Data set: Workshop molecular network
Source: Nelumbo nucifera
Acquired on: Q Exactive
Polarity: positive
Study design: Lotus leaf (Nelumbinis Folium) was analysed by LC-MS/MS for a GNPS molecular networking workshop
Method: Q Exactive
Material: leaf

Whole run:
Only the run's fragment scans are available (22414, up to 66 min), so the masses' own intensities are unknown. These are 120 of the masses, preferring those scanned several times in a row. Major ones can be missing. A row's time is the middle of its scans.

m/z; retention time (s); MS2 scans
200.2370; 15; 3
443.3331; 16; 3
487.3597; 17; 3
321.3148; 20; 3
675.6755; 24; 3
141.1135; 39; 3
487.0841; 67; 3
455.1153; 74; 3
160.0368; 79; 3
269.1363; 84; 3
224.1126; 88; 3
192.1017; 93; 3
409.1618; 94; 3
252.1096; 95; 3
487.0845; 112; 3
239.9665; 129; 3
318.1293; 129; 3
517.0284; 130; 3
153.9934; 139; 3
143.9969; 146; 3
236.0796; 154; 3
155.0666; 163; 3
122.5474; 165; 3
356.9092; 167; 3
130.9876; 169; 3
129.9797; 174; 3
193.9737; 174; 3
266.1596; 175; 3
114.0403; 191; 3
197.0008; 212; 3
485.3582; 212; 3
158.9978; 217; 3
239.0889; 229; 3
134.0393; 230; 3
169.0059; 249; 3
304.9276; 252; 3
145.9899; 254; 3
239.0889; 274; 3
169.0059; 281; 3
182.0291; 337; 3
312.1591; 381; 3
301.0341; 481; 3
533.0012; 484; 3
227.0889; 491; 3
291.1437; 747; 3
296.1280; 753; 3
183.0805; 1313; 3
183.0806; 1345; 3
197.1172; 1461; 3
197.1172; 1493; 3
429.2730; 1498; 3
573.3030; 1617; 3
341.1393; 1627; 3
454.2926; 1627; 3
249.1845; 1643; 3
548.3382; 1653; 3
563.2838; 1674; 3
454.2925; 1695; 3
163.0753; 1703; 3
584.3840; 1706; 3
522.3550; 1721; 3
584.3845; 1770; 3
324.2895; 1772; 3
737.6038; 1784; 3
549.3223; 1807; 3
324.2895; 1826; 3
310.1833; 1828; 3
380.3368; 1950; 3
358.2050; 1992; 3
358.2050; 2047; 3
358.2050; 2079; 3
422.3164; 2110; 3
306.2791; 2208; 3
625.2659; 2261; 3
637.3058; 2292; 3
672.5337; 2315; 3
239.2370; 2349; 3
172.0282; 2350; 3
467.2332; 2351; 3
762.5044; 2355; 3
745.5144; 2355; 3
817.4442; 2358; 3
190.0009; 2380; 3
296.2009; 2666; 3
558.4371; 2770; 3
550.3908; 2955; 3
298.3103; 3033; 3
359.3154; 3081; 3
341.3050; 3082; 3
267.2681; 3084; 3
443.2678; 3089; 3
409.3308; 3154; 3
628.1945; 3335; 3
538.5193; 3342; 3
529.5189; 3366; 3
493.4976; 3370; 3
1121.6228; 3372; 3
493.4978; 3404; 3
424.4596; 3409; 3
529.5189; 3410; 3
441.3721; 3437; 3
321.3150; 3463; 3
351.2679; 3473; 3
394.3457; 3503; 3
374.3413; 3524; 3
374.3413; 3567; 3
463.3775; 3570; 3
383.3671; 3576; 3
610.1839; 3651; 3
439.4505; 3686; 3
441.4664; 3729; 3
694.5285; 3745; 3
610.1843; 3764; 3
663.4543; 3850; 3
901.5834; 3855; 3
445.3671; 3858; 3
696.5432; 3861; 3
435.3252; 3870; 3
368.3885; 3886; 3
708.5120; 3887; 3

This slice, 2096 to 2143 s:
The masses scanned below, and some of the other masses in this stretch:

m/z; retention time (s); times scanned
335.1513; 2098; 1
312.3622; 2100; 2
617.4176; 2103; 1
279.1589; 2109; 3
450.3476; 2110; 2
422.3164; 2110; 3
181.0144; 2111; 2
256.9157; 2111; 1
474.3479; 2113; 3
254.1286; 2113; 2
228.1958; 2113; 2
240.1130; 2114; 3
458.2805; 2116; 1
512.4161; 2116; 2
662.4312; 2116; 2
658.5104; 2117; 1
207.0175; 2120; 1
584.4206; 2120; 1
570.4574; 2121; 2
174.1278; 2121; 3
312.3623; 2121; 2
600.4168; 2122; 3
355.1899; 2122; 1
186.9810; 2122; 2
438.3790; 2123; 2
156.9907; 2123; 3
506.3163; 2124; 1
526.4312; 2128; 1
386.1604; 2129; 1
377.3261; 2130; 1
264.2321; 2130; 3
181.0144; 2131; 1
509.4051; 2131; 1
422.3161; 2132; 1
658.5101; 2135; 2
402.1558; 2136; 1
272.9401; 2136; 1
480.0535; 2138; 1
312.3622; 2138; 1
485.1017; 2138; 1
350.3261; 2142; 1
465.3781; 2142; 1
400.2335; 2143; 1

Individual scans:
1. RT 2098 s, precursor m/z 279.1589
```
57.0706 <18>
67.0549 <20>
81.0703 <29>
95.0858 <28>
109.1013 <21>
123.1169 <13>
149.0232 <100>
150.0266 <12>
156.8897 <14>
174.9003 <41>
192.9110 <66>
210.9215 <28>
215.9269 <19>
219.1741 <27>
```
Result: C16H23O4+; most likely C16H22O4 as [M+H]+. No structure assigned.
Peak formulas, by exact mass:
149.0232 = C8H5O3+ loss of C8H18O
123.1169 = C9H15+ loss of C7H8O4
109.1013 = C8H13+ loss of C8H10O4
95.0858 = C7H11+ loss of C9H12O4
81.0703 = C6H9+ loss of C10H14O4
67.0549 = C5H7+
57.0706 = C4H9+
Possible structures for C16H22O4 [M+H]+ (probability):
Dibutyl phthalate, CCCCOC(=O)c1ccccc1C(=O)OCCCC: 15%
Diisobutyl phthalate, CC(C)COC(=O)c1ccccc1C(=O)OCC(C)C: 5%
something else: 80%

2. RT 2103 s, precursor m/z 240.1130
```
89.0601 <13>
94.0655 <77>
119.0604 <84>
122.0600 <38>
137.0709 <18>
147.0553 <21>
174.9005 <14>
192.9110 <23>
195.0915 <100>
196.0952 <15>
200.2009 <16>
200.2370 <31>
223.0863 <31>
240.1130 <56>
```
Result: Composition C14H14N3O+; not identified further.
Peak formulas, by exact mass:
240.1130 = C14H14N3O+ (precursor)
223.0863 = C14H11N2O+ loss of NH3
195.0915 = C13H11N2+ loss of CH3NO
147.0553 = C8H7N2O+ loss of C6H7N
137.0709 = C7H9N2O+ loss of C7H5N
122.0600 = C7H8NO+ loss of C7H6N2
119.0604 = C7H7N2+ loss of C7H7NO
94.0655 = C6H8N+ loss of C8H6N2O

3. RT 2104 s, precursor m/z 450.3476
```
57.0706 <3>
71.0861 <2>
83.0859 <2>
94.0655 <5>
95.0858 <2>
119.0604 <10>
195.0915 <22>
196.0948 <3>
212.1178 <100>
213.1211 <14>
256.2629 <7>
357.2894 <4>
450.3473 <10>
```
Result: C29H44N3O+; most likely C29H43N3O as [M+H]+. No structure assigned.
Peak formulas, by exact mass:
450.3473 = C29H44N3O+ (precursor)
357.2894 = C23H37N2O+ loss of C6H7N
256.2629 = C16H34NO+ loss of C13H10N2
212.1178 = C13H14N3+
195.0915 = C13H11N2+
119.0604 = C7H7N2+
94.0655 = C6H8N+
Possible structures for C29H43N3O [M+H]+ (probability):
CCCCCCCCCCCCCCCC(=O)NC(=Nc1ccccc1)Nc1ccccc1 (in silico): 22%
something else: 78%

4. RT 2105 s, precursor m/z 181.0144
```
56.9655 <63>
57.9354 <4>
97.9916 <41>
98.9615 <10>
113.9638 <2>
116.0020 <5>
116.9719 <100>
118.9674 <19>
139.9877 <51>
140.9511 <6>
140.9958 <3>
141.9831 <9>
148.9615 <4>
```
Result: Likely inorganic or metal-containing ion.

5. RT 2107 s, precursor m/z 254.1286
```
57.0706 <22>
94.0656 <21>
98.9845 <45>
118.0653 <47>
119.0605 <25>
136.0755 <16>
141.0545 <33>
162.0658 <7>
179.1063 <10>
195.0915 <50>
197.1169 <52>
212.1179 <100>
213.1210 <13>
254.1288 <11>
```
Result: C15H16N3O+; most likely C15H15N3O as [M+H]+. No structure assigned. Likely class: Benzene and substituted derivatives.
Peak formulas, by exact mass:
254.1288 = C15H16N3O+ (precursor)
212.1179 = C13H14N3+ loss of C2H2O
195.0915 = C13H11N2+ loss of C2H5NO
162.0658 = C8H8N3O+ loss of C7H8
136.0755 = C8H10NO+ loss of C7H6N2
119.0605 = C7H7N2+ loss of C8H9NO
118.0653 = C8H8N+ loss of C7H8N2O
94.0656 = C6H8N+ loss of C9H8N2O
57.0706 = C4H9+ loss of C11H7N3O
Possible structures for C15H15N3O [M+H]+ (probability):
N-(N,N'-diphenylcarbamimidoyl)acetamide, CC(=O)NC(=Nc1ccccc1)Nc1ccccc1: 13%
CC(=O)N(C(N)=Nc1ccccc1)c1ccccc1 (in silico): 4%
something else: 83%

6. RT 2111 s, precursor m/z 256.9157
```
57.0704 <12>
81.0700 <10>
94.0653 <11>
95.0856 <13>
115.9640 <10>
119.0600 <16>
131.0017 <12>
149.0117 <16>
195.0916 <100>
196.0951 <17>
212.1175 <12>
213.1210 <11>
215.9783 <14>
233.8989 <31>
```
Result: No confident formula. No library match.

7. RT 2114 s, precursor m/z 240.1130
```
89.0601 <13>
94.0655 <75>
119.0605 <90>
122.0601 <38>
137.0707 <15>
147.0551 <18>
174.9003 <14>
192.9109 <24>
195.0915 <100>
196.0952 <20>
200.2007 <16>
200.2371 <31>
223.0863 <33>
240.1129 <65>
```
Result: C14H14N3O+; most likely C14H13N3O as [M+H]+. No structure assigned.
Peak formulas, by exact mass:
240.1129 = C14H14N3O+ (precursor)
223.0863 = C14H11N2O+ loss of NH3
195.0915 = C13H11N2+ loss of CH3NO
147.0551 = C8H7N2O+ loss of C6H7N
137.0707 = C7H9N2O+ loss of C7H5N
122.0601 = C7H8NO+ loss of C7H6N2
119.0605 = C7H7N2+ loss of C7H7NO
94.0655 = C6H8N+ loss of C8H6N2O

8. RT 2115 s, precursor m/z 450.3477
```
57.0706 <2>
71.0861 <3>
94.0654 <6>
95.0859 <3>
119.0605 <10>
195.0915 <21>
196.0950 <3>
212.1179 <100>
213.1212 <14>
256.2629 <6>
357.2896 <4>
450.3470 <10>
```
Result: C29H44N3O+; most likely C29H43N3O as [M+H]+. No structure assigned.
Peak formulas, by exact mass:
450.3470 = C29H44N3O+ (precursor)
357.2896 = C23H37N2O+ loss of C6H7N
256.2629 = C16H34NO+ loss of C13H10N2
212.1179 = C13H14N3+
195.0915 = C13H11N2+
119.0605 = C7H7N2+
94.0654 = C6H8N+
Possible structures for C29H43N3O [M+H]+ (probability):
CCCCCCCCCCCCCCCC(=O)NC(=Nc1ccccc1)Nc1ccccc1 (in silico): 22%
something else: 78%

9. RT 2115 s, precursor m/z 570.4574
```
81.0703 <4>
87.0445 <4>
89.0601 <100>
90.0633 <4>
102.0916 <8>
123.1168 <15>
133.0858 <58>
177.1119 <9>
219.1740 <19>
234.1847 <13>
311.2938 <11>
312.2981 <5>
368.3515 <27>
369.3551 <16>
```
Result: Best ion formula, uncertain: C29H64NO9+.
Peak formulas, by exact mass:
234.1847 = C15H24NO+
219.1740 = C15H23O+
177.1119 = C8H17O4+
133.0858 = C6H13O3+
123.1168 = C9H15+
89.0601 = C4H9O2+
87.0445 = C4H7O2+
81.0703 = C6H9+

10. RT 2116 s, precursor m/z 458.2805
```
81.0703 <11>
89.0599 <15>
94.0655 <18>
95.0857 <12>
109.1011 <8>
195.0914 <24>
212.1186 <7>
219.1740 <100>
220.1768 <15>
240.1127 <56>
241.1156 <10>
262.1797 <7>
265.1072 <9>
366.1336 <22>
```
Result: Fragments with one fitting formula: 109.1011 C8H13+, 95.0857 C7H11+, 94.0655 C6H8N+, 89.0599 C4H9O2+, 81.0703 C6H9+. No confident formula. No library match.

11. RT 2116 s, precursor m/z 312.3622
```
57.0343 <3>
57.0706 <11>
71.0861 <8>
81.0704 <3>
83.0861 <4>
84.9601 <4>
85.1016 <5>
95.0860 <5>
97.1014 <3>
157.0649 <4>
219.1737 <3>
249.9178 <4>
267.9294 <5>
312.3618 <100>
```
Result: C21H46N+; most likely C21H42 as [M+NH4]+. No structure assigned.

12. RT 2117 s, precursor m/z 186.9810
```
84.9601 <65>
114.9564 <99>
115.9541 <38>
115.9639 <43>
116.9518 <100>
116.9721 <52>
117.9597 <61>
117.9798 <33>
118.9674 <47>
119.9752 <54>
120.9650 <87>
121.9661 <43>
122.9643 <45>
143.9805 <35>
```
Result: Likely inorganic or metal-containing ion.

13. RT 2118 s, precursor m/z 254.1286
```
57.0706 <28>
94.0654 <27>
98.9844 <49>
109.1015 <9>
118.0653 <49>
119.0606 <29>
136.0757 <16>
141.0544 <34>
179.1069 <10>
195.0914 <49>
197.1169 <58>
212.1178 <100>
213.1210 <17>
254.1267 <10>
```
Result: C15H16N3O+; most likely C15H15N3O as [M+H]+. No structure assigned.
Peak formulas, by exact mass:
254.1267 = C15H16N3O+ (precursor)
212.1178 = C13H14N3+ loss of C2H2O
195.0914 = C13H11N2+ loss of C2H5NO
136.0757 = C8H10NO+ loss of C7H6N2
119.0606 = C7H7N2+ loss of C8H9NO
118.0653 = C8H8N+ loss of C7H8N2O
94.0654 = C6H8N+ loss of C9H8N2O
57.0706 = C4H9+ loss of C11H7N3O
Possible structures for C15H15N3O [M+H]+ (probability):
N-(N,N'-diphenylcarbamimidoyl)acetamide, CC(=O)NC(=Nc1ccccc1)Nc1ccccc1: 13%
CC(=O)N(C(N)=Nc1ccccc1)c1ccccc1 (in silico): 4%
something else: 83%

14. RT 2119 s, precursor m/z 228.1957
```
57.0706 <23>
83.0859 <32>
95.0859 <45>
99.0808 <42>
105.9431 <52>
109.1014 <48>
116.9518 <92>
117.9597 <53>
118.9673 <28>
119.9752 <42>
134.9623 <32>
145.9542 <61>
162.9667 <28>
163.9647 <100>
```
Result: Best ion formula, uncertain: C13H26NO2+.

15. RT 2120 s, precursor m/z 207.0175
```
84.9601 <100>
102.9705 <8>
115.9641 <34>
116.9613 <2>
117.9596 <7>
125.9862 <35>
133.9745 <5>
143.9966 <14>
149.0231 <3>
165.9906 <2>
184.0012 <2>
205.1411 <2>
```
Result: Likely inorganic or metal-containing ion.

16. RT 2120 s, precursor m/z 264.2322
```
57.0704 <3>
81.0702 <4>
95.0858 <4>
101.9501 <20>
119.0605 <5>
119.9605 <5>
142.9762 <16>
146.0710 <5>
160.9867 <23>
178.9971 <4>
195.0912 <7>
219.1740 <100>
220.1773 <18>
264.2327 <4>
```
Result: Composition C17H30NO+; not identified further.
Peak formulas, by exact mass:
264.2327 = C17H30NO+ (precursor)
219.1740 = C15H23O+ loss of C2H7N
81.0702 = C6H9+ loss of C11H21NO

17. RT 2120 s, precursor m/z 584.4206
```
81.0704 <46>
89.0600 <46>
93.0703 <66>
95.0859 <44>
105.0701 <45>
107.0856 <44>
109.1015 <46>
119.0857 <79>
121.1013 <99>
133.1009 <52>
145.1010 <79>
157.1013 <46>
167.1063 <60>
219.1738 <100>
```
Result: Fragments with one fitting formula: 157.1013 C12H13+, 145.1010 C11H13+, 133.1009 C10H13+, 121.1013 C9H13+, 119.0857 C9H11+, 109.1015 C8H13+, 107.0856 C8H11+, 105.0701 C8H9+, 95.0859 C7H11+, 93.0703 C7H9+, 89.0600 C4H9O2+, 81.0704 C6H9+. Often a marker: 89.0600 (polyethylene glycol unit); isomers are possible. No confident formula. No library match.

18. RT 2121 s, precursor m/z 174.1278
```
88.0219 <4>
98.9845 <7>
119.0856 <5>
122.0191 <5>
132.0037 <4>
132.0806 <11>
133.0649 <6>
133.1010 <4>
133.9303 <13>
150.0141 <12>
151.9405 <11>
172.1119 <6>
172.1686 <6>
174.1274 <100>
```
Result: Best ion formula, uncertain: C12H16N+. May be an in-source fragment.

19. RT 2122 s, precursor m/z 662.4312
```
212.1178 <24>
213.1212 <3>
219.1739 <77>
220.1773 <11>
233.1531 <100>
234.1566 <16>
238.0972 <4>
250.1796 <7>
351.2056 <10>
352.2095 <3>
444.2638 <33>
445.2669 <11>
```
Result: Best ion formula, uncertain: C30H64NO14+. This spectrum alone may not be enough to confirm it.
Peak formulas, by exact mass:
250.1796 = C15H24NO2+
233.1531 = C15H21O2+
219.1739 = C15H23O+

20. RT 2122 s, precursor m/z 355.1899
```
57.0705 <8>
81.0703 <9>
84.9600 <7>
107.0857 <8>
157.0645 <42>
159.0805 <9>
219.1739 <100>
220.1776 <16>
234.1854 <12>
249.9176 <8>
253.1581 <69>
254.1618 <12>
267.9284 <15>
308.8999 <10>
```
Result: C22H27O4+; most likely C22H26O4 as [M+H]+. No structure assigned. Likely class: Steroids and steroid derivatives.
Peak formulas, by exact mass:
253.1581 = C18H21O+ loss of C4H6O3
219.1739 = C15H23O+ loss of C7H4O3
159.0805 = C11H11O+ loss of C11H16O3
157.0645 = C11H9O+ loss of C11H18O3
107.0857 = C8H11+
81.0703 = C6H9+
57.0705 = C4H9+
Possible structures for C22H26O4 [M+H]+ (probability):
CC(=O)Oc1ccc2c(c1)C=CC1C2CCC2(C)C(OC(C)=O)CCC12 (in silico): 13%
something else: 87%

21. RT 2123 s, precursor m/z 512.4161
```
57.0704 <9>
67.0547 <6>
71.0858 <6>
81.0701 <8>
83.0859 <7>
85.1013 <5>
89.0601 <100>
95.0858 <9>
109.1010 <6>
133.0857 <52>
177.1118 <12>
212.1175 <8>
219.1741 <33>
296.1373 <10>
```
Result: Best ion formula, uncertain: C26H58NO8+.
Peak formulas, by exact mass:
219.1741 = C15H23O+
177.1118 = C8H17O4+
133.0857 = C6H13O3+
109.1010 = C8H13+
95.0858 = C7H11+
89.0601 = C4H9O2+
85.1013 = C6H13+
83.0859 = C6H11+
81.0701 = C6H9+
71.0858 = C5H11+
67.0547 = C5H7+
57.0704 = C4H9+
Possible structures for C26H54O8 [M+NH4]+ (probability):
Dodecylheptaglycol, CCCCCCCCCCCCOCCOCCOCCOCCOCCOCCOCCO: 35%
something else: 65%

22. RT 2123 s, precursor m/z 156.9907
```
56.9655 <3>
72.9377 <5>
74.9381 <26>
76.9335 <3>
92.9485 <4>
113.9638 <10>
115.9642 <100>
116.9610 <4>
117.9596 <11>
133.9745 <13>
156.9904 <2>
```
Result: Likely inorganic or metal-containing ion.

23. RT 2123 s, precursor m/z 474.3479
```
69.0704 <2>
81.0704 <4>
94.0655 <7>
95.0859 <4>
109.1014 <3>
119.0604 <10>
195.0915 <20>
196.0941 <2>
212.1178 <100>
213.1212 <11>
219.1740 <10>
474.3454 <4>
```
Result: Fragments with one fitting formula: 119.0604 C7H7N2+, 94.0655 C6H8N+. Formula candidates: C31H44N3O+, score 0.25. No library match.

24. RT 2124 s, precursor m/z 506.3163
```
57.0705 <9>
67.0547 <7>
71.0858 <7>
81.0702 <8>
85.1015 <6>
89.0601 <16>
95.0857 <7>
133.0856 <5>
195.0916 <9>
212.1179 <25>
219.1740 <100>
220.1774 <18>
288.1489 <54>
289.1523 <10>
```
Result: Fragments with one fitting formula: 95.0857 C7H11+, 89.0601 C4H9O2+, 85.1015 C6H13+, 81.0702 C6H9+, 71.0858 C5H11+, 67.0547 C5H7+. Often a marker: 89.0601 (polyethylene glycol unit); isomers are possible. No confident formula. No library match.

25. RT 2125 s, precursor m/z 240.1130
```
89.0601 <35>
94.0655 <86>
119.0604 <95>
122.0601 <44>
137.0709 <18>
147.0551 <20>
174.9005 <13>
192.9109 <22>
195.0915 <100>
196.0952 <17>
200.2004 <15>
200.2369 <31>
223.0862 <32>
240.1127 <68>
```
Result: C14H14N3O+; most likely C14H13N3O as [M+H]+. No structure assigned.
Peak formulas, by exact mass:
240.1127 = C14H14N3O+ (precursor)
223.0862 = C14H11N2O+ loss of NH3
195.0915 = C13H11N2+ loss of CH3NO
147.0551 = C8H7N2O+ loss of C6H7N
137.0709 = C7H9N2O+ loss of C7H5N
122.0601 = C7H8NO+ loss of C7H6N2
119.0604 = C7H7N2+ loss of C7H7NO
94.0655 = C6H8N+ loss of C8H6N2O

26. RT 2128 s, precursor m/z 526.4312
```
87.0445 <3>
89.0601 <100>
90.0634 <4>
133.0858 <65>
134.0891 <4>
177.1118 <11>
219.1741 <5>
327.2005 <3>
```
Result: C27H60NO8+; most likely C27H56O8 as [M+NH4]+. No structure assigned.
Peak formulas, by exact mass:
219.1741 = C15H23O+
Possible structures for C27H56O8 [M+NH4]+ (probability):
CCCCCCCCCCCCCOCCOCCOCCOCCOCCOCCOCCO: 19%
CCCCCCCCCCCC(C)OCCOCCOCCOCCOCCOCCOCCO (in silico): 10%
something else: 71%

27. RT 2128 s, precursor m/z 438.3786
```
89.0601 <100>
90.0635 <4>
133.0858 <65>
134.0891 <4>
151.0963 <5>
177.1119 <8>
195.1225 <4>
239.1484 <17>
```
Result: C23H52NO6+; most likely C23H48O6 as [M+NH4]+. No structure assigned.
Peak formulas, by exact mass:
239.1484 = C10H23O6+ loss of C13H29N
195.1225 = C8H19O5+
151.0963 = C6H15O4+
Possible structures for C23H48O6 [M+NH4]+ (probability):
2-[2-[2-[2-(2-tridecoxyethoxy)ethoxy]ethoxy]ethoxy]ethanol, CCCCCCCCCCCCCOCCOCCOCCOCCOCCO: 13%
CCCCCCCCCCCC(C)OCCOCCOCCOCCOCCO (in silico): 8%
CCCCCCCC(CCCCC)OCCOCCOCCOCCOCCO: 3%
something else: 76%

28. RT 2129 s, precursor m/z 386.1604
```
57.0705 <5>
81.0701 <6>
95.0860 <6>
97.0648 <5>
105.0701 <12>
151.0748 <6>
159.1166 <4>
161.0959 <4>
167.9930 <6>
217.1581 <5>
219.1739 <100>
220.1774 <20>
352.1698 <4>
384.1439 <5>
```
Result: Best ion formula, uncertain: C22H28NOS2+.
Peak formulas, by exact mass:
219.1739 = C15H23O+ loss of C7H5NS2
217.1581 = C15H21O+ loss of C7H7NS2
167.9930 = C7H6NS2+
159.1166 = C12H15+
105.0701 = C8H9+
97.0648 = C6H9O+
95.0860 = C7H11+
81.0701 = C6H9+
57.0705 = C4H9+

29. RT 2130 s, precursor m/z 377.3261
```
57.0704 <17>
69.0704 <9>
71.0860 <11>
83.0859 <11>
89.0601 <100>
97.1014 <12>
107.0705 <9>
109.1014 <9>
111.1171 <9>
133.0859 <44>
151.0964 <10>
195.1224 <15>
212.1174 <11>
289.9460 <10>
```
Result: C21H45O5+; most likely C21H44O5 as [M+H]+. No structure assigned.
Peak formulas, by exact mass:
195.1224 = C8H19O5+ loss of C13H26
151.0964 = C6H15O4+
111.1171 = C8H15+
109.1014 = C8H13+
107.0705 = C4H11O3+
97.1014 = C7H13+
83.0859 = C6H11+
71.0860 = C5H11+
69.0704 = C5H9+
57.0704 = C4H9+
Possible structures for C21H44O5 [M+H]+ (probability):
2-[2-[2-(2-tridecoxyethoxy)ethoxy]ethoxy]ethanol, CCCCCCCCCCCCCOCCOCCOCCOCCO: 53%
something else: 47%

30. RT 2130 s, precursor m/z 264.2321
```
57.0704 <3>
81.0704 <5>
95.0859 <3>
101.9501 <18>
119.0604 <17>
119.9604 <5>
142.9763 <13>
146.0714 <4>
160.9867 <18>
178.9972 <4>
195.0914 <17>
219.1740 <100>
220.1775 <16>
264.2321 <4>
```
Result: Composition C17H30NO+; not identified further.
Peak formulas, by exact mass:
264.2321 = C17H30NO+ (precursor)
219.1740 = C15H23O+ loss of C2H7N
81.0704 = C6H9+ loss of C11H21NO

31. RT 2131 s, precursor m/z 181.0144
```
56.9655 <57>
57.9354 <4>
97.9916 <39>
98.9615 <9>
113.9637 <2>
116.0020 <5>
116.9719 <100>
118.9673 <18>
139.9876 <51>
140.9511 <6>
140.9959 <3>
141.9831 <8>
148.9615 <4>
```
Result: Likely inorganic or metal-containing ion.

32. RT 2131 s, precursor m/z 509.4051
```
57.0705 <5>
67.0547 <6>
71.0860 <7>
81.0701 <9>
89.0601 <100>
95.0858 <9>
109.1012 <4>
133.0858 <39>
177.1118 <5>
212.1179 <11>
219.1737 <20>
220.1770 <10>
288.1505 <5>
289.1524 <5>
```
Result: C27H57O8+; most likely C27H56O8 as [M+H]+. No structure assigned.
Peak formulas, by exact mass:
219.1737 = C15H23O+
109.1012 = C8H13+
95.0858 = C7H11+
81.0701 = C6H9+
71.0860 = C5H11+
67.0547 = C5H7+
57.0705 = C4H9+
Possible structures for C27H56O8 [M+H]+ (probability):
CCCCCCCCCCCCCOCCOCCOCCOCCOCCOCCOCCO: 17%
CCCCCCCCCCCC(C)OCCOCCOCCOCCOCCOCCOCCO (in silico): 8%
CC(C)CCCCCCCCCCOCCOCCOCCOCCOCCOCCOCCO: 4%
something else: 71%

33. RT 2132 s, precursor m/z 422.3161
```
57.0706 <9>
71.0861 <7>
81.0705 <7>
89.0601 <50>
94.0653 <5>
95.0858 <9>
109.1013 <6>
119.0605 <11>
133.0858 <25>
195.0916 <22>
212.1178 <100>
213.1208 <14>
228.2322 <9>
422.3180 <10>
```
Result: Fragments with one fitting formula: 133.0858 C6H13O3+, 119.0605 C7H7N2+, 109.1013 C8H13+, 95.0858 C7H11+, 89.0601 C4H9O2+. Often a marker: 133.0858 (polyethylene glycol unit), 89.0601 (polyethylene glycol unit); isomers are possible. No confident formula. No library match.

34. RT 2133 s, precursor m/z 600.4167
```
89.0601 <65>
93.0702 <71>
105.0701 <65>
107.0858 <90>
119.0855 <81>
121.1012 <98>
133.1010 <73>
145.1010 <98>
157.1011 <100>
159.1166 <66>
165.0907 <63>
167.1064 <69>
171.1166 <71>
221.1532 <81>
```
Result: Fragments with one fitting formula: 171.1166 C13H15+, 159.1166 C12H15+, 157.1011 C12H13+, 145.1010 C11H13+, 133.1010 C10H13+, 121.1012 C9H13+, 119.0855 C9H11+, 107.0858 C8H11+, 105.0701 C8H9+, 93.0702 C7H9+, 89.0601 C4H9O2+. Often a marker: 89.0601 (polyethylene glycol unit); isomers are possible. No confident formula. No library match.

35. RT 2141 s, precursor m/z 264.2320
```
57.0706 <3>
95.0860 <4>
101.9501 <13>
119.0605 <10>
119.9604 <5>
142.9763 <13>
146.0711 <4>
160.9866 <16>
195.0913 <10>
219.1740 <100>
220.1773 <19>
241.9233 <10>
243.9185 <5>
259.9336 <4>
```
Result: Composition C17H30NO+; not identified further.
Peak formulas, by exact mass:
219.1740 = C15H23O+ loss of C2H7N

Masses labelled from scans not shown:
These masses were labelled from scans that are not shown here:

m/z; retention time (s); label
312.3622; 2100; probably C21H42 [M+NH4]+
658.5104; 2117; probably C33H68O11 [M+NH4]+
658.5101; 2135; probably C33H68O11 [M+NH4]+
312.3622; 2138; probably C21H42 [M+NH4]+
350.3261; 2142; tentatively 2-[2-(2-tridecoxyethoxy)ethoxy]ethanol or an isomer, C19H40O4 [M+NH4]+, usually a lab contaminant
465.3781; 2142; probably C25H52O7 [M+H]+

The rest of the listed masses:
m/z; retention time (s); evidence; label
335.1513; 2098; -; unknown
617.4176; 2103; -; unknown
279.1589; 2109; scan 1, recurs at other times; probably C16H22O4 [M+H]+ (perhaps background, or a peak's tail)
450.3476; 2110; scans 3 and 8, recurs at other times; probably C29H43N3O [M+H]+ (perhaps background, or a peak's tail)
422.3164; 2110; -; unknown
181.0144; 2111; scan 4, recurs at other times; probably an inorganic or metal-containing ion (perhaps background, or a peak's tail)
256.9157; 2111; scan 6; unknown
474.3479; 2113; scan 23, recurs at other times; unknown (perhaps background, or a peak's tail)
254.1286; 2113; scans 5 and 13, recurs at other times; probably C15H15N3O [M+H]+ (perhaps background, or a peak's tail)
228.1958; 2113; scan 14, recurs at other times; tentatively C13H26NO2+ (perhaps background, or a peak's tail)
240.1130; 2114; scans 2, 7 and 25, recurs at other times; probably C14H13N3O [M+H]+ (perhaps background, or a peak's tail)
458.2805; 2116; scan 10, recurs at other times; unknown (perhaps background, or a peak's tail)
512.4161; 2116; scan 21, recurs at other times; tentatively C26H58NO8+ (perhaps background, or a peak's tail)
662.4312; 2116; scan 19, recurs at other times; tentatively C30H64NO14+ (perhaps background, or a peak's tail)
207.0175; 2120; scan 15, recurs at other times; probably an inorganic or metal-containing ion (perhaps background, or a peak's tail)
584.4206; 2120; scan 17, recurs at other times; unknown (perhaps background, or a peak's tail)
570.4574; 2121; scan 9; tentatively C29H64NO9+
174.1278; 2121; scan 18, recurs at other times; tentatively C12H16N+ (perhaps background, or a peak's tail)
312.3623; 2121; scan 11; probably C21H42 [M+NH4]+
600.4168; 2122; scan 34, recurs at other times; unknown (perhaps background, or a peak's tail)
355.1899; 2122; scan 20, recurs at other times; probably C22H26O4 [M+H]+ (perhaps background, or a peak's tail)
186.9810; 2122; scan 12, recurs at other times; probably an inorganic or metal-containing ion (perhaps background, or a peak's tail)
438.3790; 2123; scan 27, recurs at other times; probably C23H48O6 [M+NH4]+ (perhaps background, or a peak's tail)
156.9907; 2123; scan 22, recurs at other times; probably an inorganic or metal-containing ion (perhaps background, or a peak's tail)
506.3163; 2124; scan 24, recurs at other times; unknown (perhaps background, or a peak's tail)
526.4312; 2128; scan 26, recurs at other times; probably C27H56O8 [M+NH4]+ (perhaps background, or a peak's tail)
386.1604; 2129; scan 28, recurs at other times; tentatively C22H28NOS2+ (perhaps background, or a peak's tail)
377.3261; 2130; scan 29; probably C21H44O5 [M+H]+
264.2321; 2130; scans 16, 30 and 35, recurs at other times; C17H30NO+ (perhaps background, or a peak's tail)
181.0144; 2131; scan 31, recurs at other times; probably an inorganic or metal-containing ion (perhaps background, or a peak's tail)
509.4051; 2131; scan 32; probably C27H56O8 [M+H]+
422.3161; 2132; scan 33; unknown
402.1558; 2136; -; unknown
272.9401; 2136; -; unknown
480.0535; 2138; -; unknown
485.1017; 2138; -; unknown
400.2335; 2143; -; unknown